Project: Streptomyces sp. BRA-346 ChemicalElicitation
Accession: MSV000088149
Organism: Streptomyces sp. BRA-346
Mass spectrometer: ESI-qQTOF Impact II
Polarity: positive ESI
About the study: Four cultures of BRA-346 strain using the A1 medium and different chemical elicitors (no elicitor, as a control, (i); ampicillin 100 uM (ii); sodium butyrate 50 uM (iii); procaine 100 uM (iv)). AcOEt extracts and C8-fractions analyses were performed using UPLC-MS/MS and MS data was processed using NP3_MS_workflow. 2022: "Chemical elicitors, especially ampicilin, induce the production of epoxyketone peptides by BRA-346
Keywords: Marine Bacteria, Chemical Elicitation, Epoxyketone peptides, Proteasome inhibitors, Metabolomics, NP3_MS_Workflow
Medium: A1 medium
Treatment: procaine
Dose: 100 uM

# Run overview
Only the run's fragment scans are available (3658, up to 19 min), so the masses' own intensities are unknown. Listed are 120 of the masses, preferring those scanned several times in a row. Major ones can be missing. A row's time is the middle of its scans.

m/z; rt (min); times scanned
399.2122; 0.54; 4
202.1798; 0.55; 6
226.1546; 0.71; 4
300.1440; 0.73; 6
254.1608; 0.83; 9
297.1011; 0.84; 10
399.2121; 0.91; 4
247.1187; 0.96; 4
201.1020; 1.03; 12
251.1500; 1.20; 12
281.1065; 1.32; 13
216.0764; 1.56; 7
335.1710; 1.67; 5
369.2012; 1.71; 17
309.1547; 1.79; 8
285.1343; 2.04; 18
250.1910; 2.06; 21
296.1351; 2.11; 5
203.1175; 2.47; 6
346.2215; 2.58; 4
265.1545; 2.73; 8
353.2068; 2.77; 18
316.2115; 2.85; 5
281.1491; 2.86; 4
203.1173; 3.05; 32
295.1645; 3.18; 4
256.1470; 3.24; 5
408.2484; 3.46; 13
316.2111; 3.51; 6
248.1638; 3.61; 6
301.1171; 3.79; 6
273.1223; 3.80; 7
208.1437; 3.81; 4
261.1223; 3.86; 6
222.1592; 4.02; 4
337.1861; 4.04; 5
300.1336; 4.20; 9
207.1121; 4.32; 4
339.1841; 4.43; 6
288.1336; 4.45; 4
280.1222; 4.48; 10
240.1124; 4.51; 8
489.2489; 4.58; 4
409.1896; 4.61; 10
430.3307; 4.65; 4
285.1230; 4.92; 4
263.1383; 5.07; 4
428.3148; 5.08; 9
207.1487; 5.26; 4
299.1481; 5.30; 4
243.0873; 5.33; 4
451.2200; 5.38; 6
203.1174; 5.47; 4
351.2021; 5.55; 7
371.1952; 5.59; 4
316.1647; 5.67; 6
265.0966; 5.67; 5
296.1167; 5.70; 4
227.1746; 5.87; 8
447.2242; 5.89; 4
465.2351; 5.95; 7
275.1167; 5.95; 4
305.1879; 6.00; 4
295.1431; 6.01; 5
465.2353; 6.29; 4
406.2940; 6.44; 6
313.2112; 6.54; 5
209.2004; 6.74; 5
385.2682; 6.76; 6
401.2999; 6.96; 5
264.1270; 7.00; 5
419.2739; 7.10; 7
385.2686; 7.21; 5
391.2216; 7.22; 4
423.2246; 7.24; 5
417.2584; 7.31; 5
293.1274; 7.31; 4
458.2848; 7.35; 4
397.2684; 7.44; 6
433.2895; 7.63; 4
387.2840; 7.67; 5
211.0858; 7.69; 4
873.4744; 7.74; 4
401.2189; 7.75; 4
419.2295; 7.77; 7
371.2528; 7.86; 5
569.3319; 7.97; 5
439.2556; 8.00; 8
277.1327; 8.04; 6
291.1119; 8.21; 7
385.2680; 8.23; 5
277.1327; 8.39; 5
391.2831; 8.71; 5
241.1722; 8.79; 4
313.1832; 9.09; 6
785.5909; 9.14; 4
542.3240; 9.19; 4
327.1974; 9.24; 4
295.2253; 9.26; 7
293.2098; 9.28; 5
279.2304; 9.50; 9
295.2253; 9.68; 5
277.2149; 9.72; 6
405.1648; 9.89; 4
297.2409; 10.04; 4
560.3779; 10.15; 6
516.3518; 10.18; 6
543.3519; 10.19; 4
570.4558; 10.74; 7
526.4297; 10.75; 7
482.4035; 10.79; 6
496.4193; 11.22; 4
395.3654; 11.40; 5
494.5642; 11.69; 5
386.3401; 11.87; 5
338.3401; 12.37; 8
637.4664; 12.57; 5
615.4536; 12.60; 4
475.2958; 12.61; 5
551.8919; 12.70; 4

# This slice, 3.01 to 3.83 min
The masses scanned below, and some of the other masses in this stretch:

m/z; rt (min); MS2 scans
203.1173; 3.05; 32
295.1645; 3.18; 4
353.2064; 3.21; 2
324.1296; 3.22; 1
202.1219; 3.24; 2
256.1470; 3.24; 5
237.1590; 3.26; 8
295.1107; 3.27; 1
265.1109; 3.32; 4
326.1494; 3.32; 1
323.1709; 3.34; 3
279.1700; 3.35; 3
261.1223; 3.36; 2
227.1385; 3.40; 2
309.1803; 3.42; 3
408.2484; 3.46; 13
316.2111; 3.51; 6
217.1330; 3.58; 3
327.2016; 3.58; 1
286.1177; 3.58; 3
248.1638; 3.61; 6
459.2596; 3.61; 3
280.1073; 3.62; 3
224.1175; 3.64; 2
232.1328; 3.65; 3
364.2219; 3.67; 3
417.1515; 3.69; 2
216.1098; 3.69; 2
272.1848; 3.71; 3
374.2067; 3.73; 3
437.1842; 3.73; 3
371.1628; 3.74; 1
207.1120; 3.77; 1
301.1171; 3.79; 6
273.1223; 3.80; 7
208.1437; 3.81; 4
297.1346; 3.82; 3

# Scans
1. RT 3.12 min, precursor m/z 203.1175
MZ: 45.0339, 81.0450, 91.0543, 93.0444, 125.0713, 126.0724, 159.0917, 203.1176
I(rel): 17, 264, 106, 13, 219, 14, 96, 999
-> C12H15N2O+; most likely C12H14N2O as [M+H]+. No structure assigned.
Fragment ions:
- 45.0339: C2H5O+
- 81.0450: C4H5N2+
- 91.0543: C7H7+
- 93.0444: C5H5N2+
- 125.0713: C6H9N2O+ (loss of C6H6)
- 159.0917: C10H11N2+ (loss of C2H4O)
- 203.1176: C12H15N2O+ precursor

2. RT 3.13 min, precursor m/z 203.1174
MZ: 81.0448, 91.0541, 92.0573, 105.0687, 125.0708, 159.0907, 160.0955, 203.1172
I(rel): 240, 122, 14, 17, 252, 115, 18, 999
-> C12H15N2O+; most likely C12H14N2O as [M+H]+. No structure assigned.
Fragment ions:
- 81.0448: C4H5N2+
- 91.0541: C7H7+
- 105.0687: C8H9+ (loss of C4H6N2O)
- 125.0708: C6H9N2O+ (loss of C6H6)
- 159.0907: C10H11N2+ (loss of C2H4O)
- 203.1172: C12H15N2O+ precursor

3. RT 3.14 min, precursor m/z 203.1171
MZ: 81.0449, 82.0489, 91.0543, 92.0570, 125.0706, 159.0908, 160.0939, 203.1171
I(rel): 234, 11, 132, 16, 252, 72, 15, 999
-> C12H15N2O+; most likely C12H14N2O as [M+H]+. No structure assigned.
Fragment ions:
- 81.0449: C4H5N2+
- 91.0543: C7H7+
- 125.0706: C6H9N2O+ (loss of C6H6)
- 159.0908: C10H11N2+ (loss of C2H4O)
- 203.1171: C12H15N2O+ precursor

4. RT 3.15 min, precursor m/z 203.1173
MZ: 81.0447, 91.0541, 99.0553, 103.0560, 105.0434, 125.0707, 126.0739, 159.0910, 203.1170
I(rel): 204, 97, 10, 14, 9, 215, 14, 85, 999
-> C12H15N2O+; most likely C12H14N2O as [M+H]+. No structure assigned.
Fragment ions:
- 81.0447: C4H5N2+
- 91.0541: C7H7+
- 99.0553: C4H7N2O+
- 105.0434: C6H5N2+ (loss of C6H10O)
- 125.0707: C6H9N2O+ (loss of C6H6)
- 159.0910: C10H11N2+ (loss of C2H4O)
- 203.1170: C12H15N2O+ precursor

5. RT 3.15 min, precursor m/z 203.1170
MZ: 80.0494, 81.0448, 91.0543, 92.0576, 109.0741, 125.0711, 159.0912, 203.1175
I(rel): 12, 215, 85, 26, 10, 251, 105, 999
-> C12H15N2O+; most likely C12H14N2O as [M+H]+. No structure assigned.
Fragment ions:
- 80.0494: C5H6N+
- 81.0448: C4H5N2+
- 91.0543: C7H7+
- 125.0711: C6H9N2O+ (loss of C6H6)
- 159.0912: C10H11N2+ (loss of C2H4O)
- 203.1175: C12H15N2O+ precursor

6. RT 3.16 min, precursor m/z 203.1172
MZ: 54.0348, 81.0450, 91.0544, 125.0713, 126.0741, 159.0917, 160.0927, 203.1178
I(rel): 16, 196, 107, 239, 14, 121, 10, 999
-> C12H15N2O+; most likely C12H14N2O as [M+H]+. No structure assigned.
Fragment ions:
- 54.0348: C3H4N+
- 81.0450: C4H5N2+
- 91.0544: C7H7+
- 125.0713: C6H9N2O+ (loss of C6H6)
- 159.0917: C10H11N2+ (loss of C2H4O)
- 203.1178: C12H15N2O+ precursor

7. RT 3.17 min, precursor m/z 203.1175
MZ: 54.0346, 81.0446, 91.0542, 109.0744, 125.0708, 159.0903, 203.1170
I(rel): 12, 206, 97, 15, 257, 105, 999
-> C12H15N2O+; most likely C12H14N2O as [M+H]+. No structure assigned.
Fragment ions:
- 54.0346: C3H4N+
- 81.0446: C4H5N2+
- 91.0542: C7H7+
- 125.0708: C6H9N2O+ (loss of C6H6)
- 159.0903: C10H11N2+ (loss of C2H4O)
- 203.1170: C12H15N2O+ precursor

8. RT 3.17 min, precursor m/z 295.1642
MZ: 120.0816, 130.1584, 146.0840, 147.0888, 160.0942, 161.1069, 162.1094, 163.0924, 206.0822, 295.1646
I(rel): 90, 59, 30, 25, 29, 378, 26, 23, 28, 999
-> Best ion formula, uncertain: C15H23N2O4+.
Fragment ions:
- 120.0816: C8H10N+
- 161.1069: C10H13N2+
- 295.1646: C15H23N2O4+ precursor

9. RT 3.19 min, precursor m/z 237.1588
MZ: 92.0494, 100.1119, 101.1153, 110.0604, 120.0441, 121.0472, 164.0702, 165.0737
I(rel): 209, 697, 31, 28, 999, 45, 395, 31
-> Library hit: Procaine; C13H20N2O2; [M+H]+; c1(C(=O)OCCN(CC)CC)ccc(N)cc1.
Fragment ions:
- 92.0494: C6H6N+
- 100.1119: C6H14N+
- 120.0441: C7H6NO+ from *C(=O)c1ccc(N)cc1
- 164.0702: C9H10NO2+ from *CCOC(=O)c1ccc(N)cc1

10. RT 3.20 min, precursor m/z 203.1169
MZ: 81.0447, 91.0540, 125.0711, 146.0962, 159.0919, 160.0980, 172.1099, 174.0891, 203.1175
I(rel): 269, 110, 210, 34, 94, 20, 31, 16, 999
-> C12H15N2O+; most likely C12H14N2O as [M+H]+. No structure assigned.
Fragment ions:
- 81.0447: C4H5N2+
- 91.0540: C7H7+
- 125.0711: C6H9N2O+ (loss of C6H6)
- 146.0962: C10H12N+ (loss of C2H3NO)
- 159.0919: C10H11N2+ (loss of C2H4O)
- 203.1175: C12H15N2O+ precursor

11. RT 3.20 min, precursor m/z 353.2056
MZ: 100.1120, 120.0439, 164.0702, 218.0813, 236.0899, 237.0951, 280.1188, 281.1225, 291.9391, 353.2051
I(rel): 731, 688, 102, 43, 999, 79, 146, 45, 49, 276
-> C18H29N2O5+; most likely C18H28N2O5 as [M+H]+. No structure assigned. Likely class: Benzene and substituted derivatives.
Fragment ions:
- 100.1120: C6H14N+
- 120.0439: C7H6NO+
- 164.0702: C9H10NO2+
- 236.0899: C12H14NO4+
- 280.1188: C14H18NO5+ (loss of C4H11N)
- 353.2051: C18H29N2O5+ precursor

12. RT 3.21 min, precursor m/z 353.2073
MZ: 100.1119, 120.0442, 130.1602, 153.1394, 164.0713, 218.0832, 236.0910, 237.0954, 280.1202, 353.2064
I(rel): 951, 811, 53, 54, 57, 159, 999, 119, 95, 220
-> C18H29N2O5+; most likely C18H28N2O5 as [M+H]+. No structure assigned. Likely class: Benzene and substituted derivatives.
Fragment ions:
- 100.1119: C6H14N+
- 120.0442: C7H6NO+
- 164.0713: C9H10NO2+
- 236.0910: C12H14NO4+
- 353.2064: C18H29N2O5+ precursor

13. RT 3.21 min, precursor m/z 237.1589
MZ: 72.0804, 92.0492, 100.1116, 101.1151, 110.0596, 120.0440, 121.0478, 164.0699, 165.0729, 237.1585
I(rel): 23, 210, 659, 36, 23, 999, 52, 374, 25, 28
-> [M+H]+ of Procaine (C13H20N2O2); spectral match. CCN(CC)CCOC(=O)c1ccc(N)cc1.
Fragment ions:
- 72.0804: C4H10N+ from *N(CC)CC
- 92.0492: C6H6N+
- 100.1116: C6H14N+
- 120.0440: C7H6NO+ from *C(=O)c1ccc(N)cc1
- 164.0699: C9H10NO2+ from *CCOC(=O)c1ccc(N)cc1
- 237.1585: C13H21N2O2+ precursor

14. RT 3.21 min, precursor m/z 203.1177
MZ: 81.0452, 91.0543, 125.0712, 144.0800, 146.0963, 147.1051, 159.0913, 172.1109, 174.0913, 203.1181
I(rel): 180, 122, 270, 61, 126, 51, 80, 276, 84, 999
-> C12H15N2O+; most likely C12H14N2O as [M+H]+. No structure assigned.
Fragment ions:
- 81.0452: C4H5N2+
- 91.0543: C7H7+
- 125.0712: C6H9N2O+ (loss of C6H6)
- 144.0800: C10H10N+ (loss of C2H5NO)
- 146.0963: C10H12N+ (loss of C2H3NO)
- 159.0913: C10H11N2+ (loss of C2H4O)
- 174.0913: C11H12NO+ (loss of CH3N)
- 203.1181: C12H15N2O+ precursor

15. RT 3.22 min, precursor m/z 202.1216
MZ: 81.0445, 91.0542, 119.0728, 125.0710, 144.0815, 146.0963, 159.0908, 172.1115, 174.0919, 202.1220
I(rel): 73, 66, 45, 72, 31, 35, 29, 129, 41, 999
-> The ion is C13H16NO+.
Fragment ions:
- 91.0542: C7H7+
- 119.0728: C8H9N+•
- 144.0815: C10H10N+ (loss of C3H6O)
- 146.0963: C10H12N+ (loss of C3H4O)
- 172.1115: C12H14N+ (loss of CH2O)
- 174.0919: C11H12NO+ (loss of C2H4)
- 202.1220: C13H16NO+ precursor

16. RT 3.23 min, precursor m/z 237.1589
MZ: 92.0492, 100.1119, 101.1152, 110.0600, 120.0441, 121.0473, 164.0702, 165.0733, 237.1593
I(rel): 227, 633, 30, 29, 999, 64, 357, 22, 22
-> [M+H]+, C13H20N2O2, CCN(CC)CCOC(=O)c1ccc(N)cc1, Procaine [level 2].
Fragment ions:
- 92.0492: C6H6N+
- 100.1119: C6H14N+
- 120.0441: C7H6NO+ from *C(=O)c1ccc(N)cc1
- 164.0702: C9H10NO2+ from *CCOC(=O)c1ccc(N)cc1
- 237.1593: C13H21N2O2+ precursor

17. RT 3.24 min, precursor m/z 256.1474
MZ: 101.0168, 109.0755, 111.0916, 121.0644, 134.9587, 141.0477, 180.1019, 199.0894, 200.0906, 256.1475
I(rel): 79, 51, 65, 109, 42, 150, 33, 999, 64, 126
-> By mass alone: 111.0916 C6H11N2+, 109.0755 C6H9N2+. Formula candidates: C12H22N3OS+, score 0.29. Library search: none.

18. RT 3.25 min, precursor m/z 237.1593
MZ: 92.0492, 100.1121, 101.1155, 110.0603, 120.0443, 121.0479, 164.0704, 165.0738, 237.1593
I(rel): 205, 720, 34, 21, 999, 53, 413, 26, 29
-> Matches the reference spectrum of Procaine. Formula C13H20N2O2, ion [M+H]+, structure CCN(CC)CCOC(=O)c1ccc(N)cc1.
Fragment ions:
- 92.0492: C6H6N+
- 100.1121: C6H14N+
- 120.0443: C7H6NO+ from *C(=O)c1ccc(N)cc1
- 164.0704: C9H10NO2+ from *CCOC(=O)c1ccc(N)cc1
- 237.1593: C13H21N2O2+ precursor

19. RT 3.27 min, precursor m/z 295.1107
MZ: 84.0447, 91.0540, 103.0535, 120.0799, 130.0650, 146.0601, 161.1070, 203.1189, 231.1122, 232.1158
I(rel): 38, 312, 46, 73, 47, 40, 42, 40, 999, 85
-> C14H19N2O3S+; most likely C14H18N2O3S as [M+H]+. No structure assigned.
Fragment ions:
- 91.0540: C7H7+
- 103.0535: C8H7+
- 120.0799: C8H10N+
- 130.0650: C9H8N+
- 146.0601: C9H8NO+
- 161.1070: C10H13N2+
- 231.1122: C13H15N2O2+ (loss of CH4OS)

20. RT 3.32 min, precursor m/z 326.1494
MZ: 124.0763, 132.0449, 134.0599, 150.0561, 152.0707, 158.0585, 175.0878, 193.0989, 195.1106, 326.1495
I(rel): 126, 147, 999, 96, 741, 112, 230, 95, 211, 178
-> C18H20N3O3+; most likely C18H19N3O3 as [M+H]+. No structure assigned.
Fragment ions:
- 124.0763: C7H10NO+
- 132.0449: C8H6NO+
- 134.0599: C8H8NO+
- 152.0707: C8H10NO2+
- 158.0585: C10H8NO+
- 326.1495: C18H20N3O3+ precursor

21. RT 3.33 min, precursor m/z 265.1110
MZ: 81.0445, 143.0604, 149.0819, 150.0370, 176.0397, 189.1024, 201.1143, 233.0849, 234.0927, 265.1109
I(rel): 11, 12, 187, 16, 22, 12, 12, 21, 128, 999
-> Best ion formula, uncertain: C12H17N4OS+.
Fragment ions:
- 81.0445: C4H5N2+
- 143.0604: C9H7N2+
- 149.0819: C7H9N4+
- 150.0370: C8H8NS+
- 176.0397: C9H8N2S+•
- 189.1024: C11H13N2O+ (loss of CH4N2S)
- 201.1143: C11H13N4+ (loss of CH4OS)
- 233.0849: C11H13N4S+ (loss of CH4O)
- 234.0927: C11H14N4S+•
- 265.1109: C12H17N4OS+ precursor

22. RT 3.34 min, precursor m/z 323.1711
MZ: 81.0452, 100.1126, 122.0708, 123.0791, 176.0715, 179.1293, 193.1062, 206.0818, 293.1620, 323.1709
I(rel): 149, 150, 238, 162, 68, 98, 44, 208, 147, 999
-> Losses from the precursor: CH2O to 293.1620. By mass alone: 100.1126 C6H14N+, 81.0452 C4H5N2+. No formula scored well. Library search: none.

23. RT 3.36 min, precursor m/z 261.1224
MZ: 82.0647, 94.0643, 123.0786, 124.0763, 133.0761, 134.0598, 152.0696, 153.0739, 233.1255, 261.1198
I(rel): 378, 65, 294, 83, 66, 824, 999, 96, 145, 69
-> The ion is C14H17N2O3+.
Fragment ions:
- 82.0647: C5H8N+
- 94.0643: C6H8N+
- 124.0763: C7H10NO+
- 133.0761: C8H9N2+
- 134.0598: C8H8NO+
- 152.0696: C8H10NO2+
- 261.1198: C14H17N2O3+ precursor

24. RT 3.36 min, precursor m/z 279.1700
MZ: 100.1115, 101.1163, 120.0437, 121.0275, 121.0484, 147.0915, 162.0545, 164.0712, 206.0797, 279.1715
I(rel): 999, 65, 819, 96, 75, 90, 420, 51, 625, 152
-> Tentatively 2-(diethylamino)ethyl 4-acetamidobenzoate, CCN(CC)CCOC(=O)c1ccc(NC(C)=O)cc1 (C15H22N2O3, [M+H]+).
Fragment ions:
- 100.1115: C6H14N+
- 120.0437: C7H6NO+
- 121.0275: C7H5O2+
- 147.0915: C9H11N2+
- 162.0545: C9H8NO2+
- 164.0712: C9H10NO2+
- 206.0797: C11H12NO3+ (loss of C4H11N)
- 279.1715: C15H23N2O3+ precursor
Ranked candidates for C15H22N2O3 [M+H]+:
- 0.55 2-(diethylamino)ethyl 4-acetamidobenzoate, CCN(CC)CCOC(=O)c1ccc(NC(C)=O)cc1
- 0.45 none of these

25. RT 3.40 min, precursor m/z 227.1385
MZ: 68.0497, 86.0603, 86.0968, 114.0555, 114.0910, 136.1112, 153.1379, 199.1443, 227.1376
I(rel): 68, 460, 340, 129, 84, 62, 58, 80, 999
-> Level 2: cyclo(L-Leu-L-4-Hyp) | C11H18N2O3 | [M+H]+ | CC(C)CC1NC(=O)C2CC(O)CN2C1=O No standard was run, so an isomer is possible.
Fragment ions:
- 68.0497: C4H6N+
- 86.0603: C4H8NO+
- 86.0968: C5H12N+
- 114.0555: C5H8NO2+
- 114.0910: C6H12NO+
- 136.1112: C9H14N+ (loss of C2H5NO3)
- 153.1379: C9H17N2+ (loss of C2H2O3)
- 199.1443: C10H19N2O2+ (loss of CO)
- 227.1376: C11H19N2O3+ precursor

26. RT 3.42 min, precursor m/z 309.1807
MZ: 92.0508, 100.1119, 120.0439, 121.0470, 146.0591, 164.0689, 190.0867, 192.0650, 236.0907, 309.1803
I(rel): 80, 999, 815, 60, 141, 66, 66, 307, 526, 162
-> C16H25N2O4+; most likely C16H24N2O4 as [M+H]+. No structure assigned. Likely class: Benzene and substituted derivatives.
Fragment ions:
- 100.1119: C6H14N+
- 120.0439: C7H6NO+
- 146.0591: C9H8NO+
- 164.0689: C9H10NO2+
- 190.0867: C11H12NO2+
- 192.0650: C10H10NO3+
- 236.0907: C12H14NO4+ (loss of C4H11N)
- 309.1803: C16H25N2O4+ precursor
Ranked candidates for C16H24N2O4 [M+H]+:
- 0.22 CCN(CC)CCOC(=O)c1ccc(NC(=O)C(C)O)cc1 (in silico)
- 0.78 none of these

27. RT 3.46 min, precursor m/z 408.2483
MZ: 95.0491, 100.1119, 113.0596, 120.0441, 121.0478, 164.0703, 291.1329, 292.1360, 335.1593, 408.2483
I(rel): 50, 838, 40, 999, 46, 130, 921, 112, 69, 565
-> C21H34N3O5+; most likely C21H33N3O5 as [M+H]+. No structure assigned. Likely class: Benzene and substituted derivatives.
Fragment ions:
- 95.0491: C6H7O+
- 100.1119: C6H14N+
- 113.0596: C6H9O2+
- 120.0441: C7H6NO+
- 164.0703: C9H10NO2+
- 291.1329: C15H19N2O4+
- 335.1593: C17H23N2O5+ (loss of C4H11N)
- 408.2483: C21H34N3O5+ precursor

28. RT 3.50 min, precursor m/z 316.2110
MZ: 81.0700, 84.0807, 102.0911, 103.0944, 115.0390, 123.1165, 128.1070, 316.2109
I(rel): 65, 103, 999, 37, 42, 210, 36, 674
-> C16H30NO5+; most likely C16H29NO5 as [M+H]+. No structure assigned. Likely class: Fatty Acyls.
Fragment ions:
- 81.0700: C6H9+
- 84.0807: C5H10N+
- 102.0911: C5H12NO+
- 115.0390: C5H7O3+
- 123.1165: C9H15+
- 316.2109: C16H30NO5+ precursor
Ranked candidates for C16H29NO5 [M+H]+:
- 0.11 COC(=O)CCC(=O)OCCN1C(C)(C)CC(O)CC1(C)C
- 0.03 CC1(C)CC(OC(=O)CCCC(=O)O)CC(C)(C)N1CCO (in silico)
- 0.03 COC(=O)CCC(=O)OC1CC(C)(C)N(CCO)C(C)(C)C1 (in silico)
- 0.83 none of these

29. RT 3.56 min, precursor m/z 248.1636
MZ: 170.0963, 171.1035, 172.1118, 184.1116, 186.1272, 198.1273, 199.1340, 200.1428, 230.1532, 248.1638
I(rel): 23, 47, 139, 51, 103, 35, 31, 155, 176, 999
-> C15H22NO2+; most likely C15H21NO2 as [M+H]+. No structure assigned.
Fragment ions:
- 170.0963: C12H12N+
- 171.1035: C12H13N+•
- 172.1118: C12H14N+ (loss of C3H8O2)
- 184.1116: C13H14N+
- 186.1272: C13H16N+ (loss of C2H6O2)
- 198.1273: C14H16N+
- 199.1340: C14H17N+•
- 200.1428: C14H18N+ (loss of CH4O2)
- 230.1532: C15H20NO+ (loss of H2O)
- 248.1638: C15H22NO2+ precursor

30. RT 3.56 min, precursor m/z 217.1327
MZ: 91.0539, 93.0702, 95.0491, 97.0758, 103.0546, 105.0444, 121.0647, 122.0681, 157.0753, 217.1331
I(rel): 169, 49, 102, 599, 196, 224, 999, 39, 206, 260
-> C13H17N2O+; most likely C13H16N2O as [M+H]+. No structure assigned.
Fragment ions:
- 91.0539: C7H7+
- 93.0702: C7H9+
- 95.0491: C6H7O+
- 97.0758: C5H9N2+
- 103.0546: C8H7+
- 105.0444: C6H5N2+
- 121.0647: C8H9O+ (loss of C5H8N2)
- 157.0753: C10H9N2+ (loss of C3H8O)
- 217.1331: C13H17N2O+ precursor

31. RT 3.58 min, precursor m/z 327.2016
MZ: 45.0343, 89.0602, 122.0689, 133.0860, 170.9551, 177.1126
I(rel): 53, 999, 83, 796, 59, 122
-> [M+H]+ of C14H30O8: heptaethylene glycol, OCCOCCOCCOCCOCCOCCOCCO. Likely class: Organooxygen compounds.
Fragment ions:
- 45.0343: C2H5O+
- 89.0602: C4H9O2+ from *CCOCCO
- 133.0860: C6H13O3+ from *CCOCCOCCO
- 177.1126: C8H17O4+ from *CCOCCOCCOCCO
Ranked candidates for C14H30O8 [M+H]+:
- 0.96 heptaethylene glycol, OCCOCCOCCOCCOCCOCCOCCO
- 0.04 none of these

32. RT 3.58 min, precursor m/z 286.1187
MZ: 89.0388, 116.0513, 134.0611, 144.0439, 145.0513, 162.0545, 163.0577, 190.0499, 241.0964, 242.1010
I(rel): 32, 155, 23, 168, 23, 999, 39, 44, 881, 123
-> Appears at about the same time as scan 29, and the two masses fit one molecule, C15H21NO2, as [M+H]+ there and [M+K]+ here. Without that clue: C15H16N3O3+; most likely C15H15N3O3 as [M+H]+. No structure assigned.
Fragment ions:
- 144.0439: C9H6NO+
- 162.0545: C9H8NO2+
- 190.0499: C10H8NO3+ (loss of C5H8N2)
- 241.0964: C14H13N2O2+ (loss of CH3NO)
Ranked candidates for C15H15N3O3 [M+H]+:
- 0.10 NC(=O)C1CCCN1C(=O)c1cc(=O)c2ccccc2[nH]1 (in silico)
- 0.90 none of these

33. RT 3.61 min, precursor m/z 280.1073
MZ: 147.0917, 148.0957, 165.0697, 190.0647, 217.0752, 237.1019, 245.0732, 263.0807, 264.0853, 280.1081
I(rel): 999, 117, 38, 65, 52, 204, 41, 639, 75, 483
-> Best ion formula, uncertain: C16H14N3O2+.

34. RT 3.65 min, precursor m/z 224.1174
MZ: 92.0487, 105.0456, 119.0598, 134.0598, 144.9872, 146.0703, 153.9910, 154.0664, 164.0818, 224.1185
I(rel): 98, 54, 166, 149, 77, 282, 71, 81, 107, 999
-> The ion is C14H14N3+.
Fragment ions:
- 92.0487: C6H6N+
- 105.0456: C6H5N2+
- 119.0598: C7H7N2+
- 146.0703: C8H8N3+ (loss of C6H6)
- 224.1185: C14H14N3+ precursor

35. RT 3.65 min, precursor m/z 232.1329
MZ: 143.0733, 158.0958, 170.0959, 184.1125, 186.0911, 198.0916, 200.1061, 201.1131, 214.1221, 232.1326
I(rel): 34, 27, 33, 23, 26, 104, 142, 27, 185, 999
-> C14H18NO2+; most likely C14H17NO2 as [M+H]+. No structure assigned.
Fragment ions:
- 143.0733: C10H9N+•
- 158.0958: C11H12N+ (loss of C3H6O2)
- 170.0959: C12H12N+ (loss of C2H6O2)
- 184.1125: C13H14N+ (loss of CH4O2)
- 186.0911: C12H12NO+ (loss of C2H6O)
- 198.0916: C13H12NO+
- 200.1061: C13H14NO+ (loss of CH4O)
- 201.1131: C13H15NO+•
- 214.1221: C14H16NO+ (loss of H2O)
- 232.1326: C14H18NO2+ precursor

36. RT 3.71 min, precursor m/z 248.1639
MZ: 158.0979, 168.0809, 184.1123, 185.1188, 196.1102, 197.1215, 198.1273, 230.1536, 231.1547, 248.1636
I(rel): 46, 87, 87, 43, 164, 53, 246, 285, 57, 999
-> The ion is C15H22NO2+.
Fragment ions:
- 168.0809: C12H10N+
- 184.1123: C13H14N+
- 185.1188: C13H15N+•
- 196.1102: C14H14N+
- 198.1273: C14H16N+
- 230.1536: C15H20NO+ (loss of H2O)
- 248.1636: C15H22NO2+ precursor

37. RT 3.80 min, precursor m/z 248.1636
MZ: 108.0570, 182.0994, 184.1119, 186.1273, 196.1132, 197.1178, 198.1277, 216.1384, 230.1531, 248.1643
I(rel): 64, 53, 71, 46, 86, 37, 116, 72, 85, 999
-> The ion is C15H22NO2+.
Fragment ions:
- 108.0570: C7H8O+•
- 184.1119: C13H14N+
- 186.1273: C13H16N+ (loss of C2H6O2)
- 198.1277: C14H16N+
- 216.1384: C14H18NO+ (loss of CH4O)
- 230.1531: C15H20NO+ (loss of H2O)
- 248.1643: C15H22NO2+ precursor

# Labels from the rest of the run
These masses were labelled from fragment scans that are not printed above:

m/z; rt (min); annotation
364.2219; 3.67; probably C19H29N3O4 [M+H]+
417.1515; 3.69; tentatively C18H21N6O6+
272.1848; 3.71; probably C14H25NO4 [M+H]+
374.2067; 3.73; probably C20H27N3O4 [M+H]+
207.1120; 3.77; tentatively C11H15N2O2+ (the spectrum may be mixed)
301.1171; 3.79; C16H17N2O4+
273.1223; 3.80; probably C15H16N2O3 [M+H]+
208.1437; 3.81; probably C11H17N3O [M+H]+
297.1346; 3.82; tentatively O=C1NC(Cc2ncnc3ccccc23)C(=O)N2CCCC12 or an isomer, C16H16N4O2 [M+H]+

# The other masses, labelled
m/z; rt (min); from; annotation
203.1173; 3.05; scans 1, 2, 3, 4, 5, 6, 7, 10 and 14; probably C12H14N2O [M+H]+
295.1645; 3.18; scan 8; tentatively C15H23N2O4+
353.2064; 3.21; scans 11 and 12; probably C18H28N2O5 [M+H]+
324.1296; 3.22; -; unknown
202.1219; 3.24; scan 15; C13H16NO+
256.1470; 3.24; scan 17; unknown
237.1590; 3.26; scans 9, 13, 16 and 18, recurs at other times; putatively Procaine, C13H20N2O2 [M+H]+ (perhaps background, or a peak's tail)
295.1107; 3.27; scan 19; probably C14H18N2O3S [M+H]+
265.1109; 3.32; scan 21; tentatively C12H17N4OS+
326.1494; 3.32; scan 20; probably C18H19N3O3 [M+H]+
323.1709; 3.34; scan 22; unknown
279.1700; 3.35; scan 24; tentatively 2-(diethylamino)ethyl 4-acetamidobenzoate, C15H22N2O3 [M+H]+
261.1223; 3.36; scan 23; C14H17N2O3+
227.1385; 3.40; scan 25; putatively cyclo(L-Leu-L-4-Hyp) or an isomer, C11H18N2O3 [M+H]+
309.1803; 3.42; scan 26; probably C16H24N2O4 [M+H]+
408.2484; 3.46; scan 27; probably C21H33N3O5 [M+H]+
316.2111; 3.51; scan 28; probably C16H29NO5 [M+H]+
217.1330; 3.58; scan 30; probably C13H16N2O [M+H]+
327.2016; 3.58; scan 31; heptaethylene glycol, C14H30O8 [M+H]+, usually a lab contaminant
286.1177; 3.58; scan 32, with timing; probably C15H15N3O3 [M+H]+, though it may just be [M+K]+ of the molecule that gives 248.1638 (C15H21NO2)
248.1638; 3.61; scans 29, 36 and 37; probably C15H21NO2 [M+H]+
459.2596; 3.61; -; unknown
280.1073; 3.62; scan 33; tentatively C16H14N3O2+
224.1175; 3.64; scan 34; C14H14N3+
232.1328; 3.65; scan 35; probably C14H17NO2 [M+H]+
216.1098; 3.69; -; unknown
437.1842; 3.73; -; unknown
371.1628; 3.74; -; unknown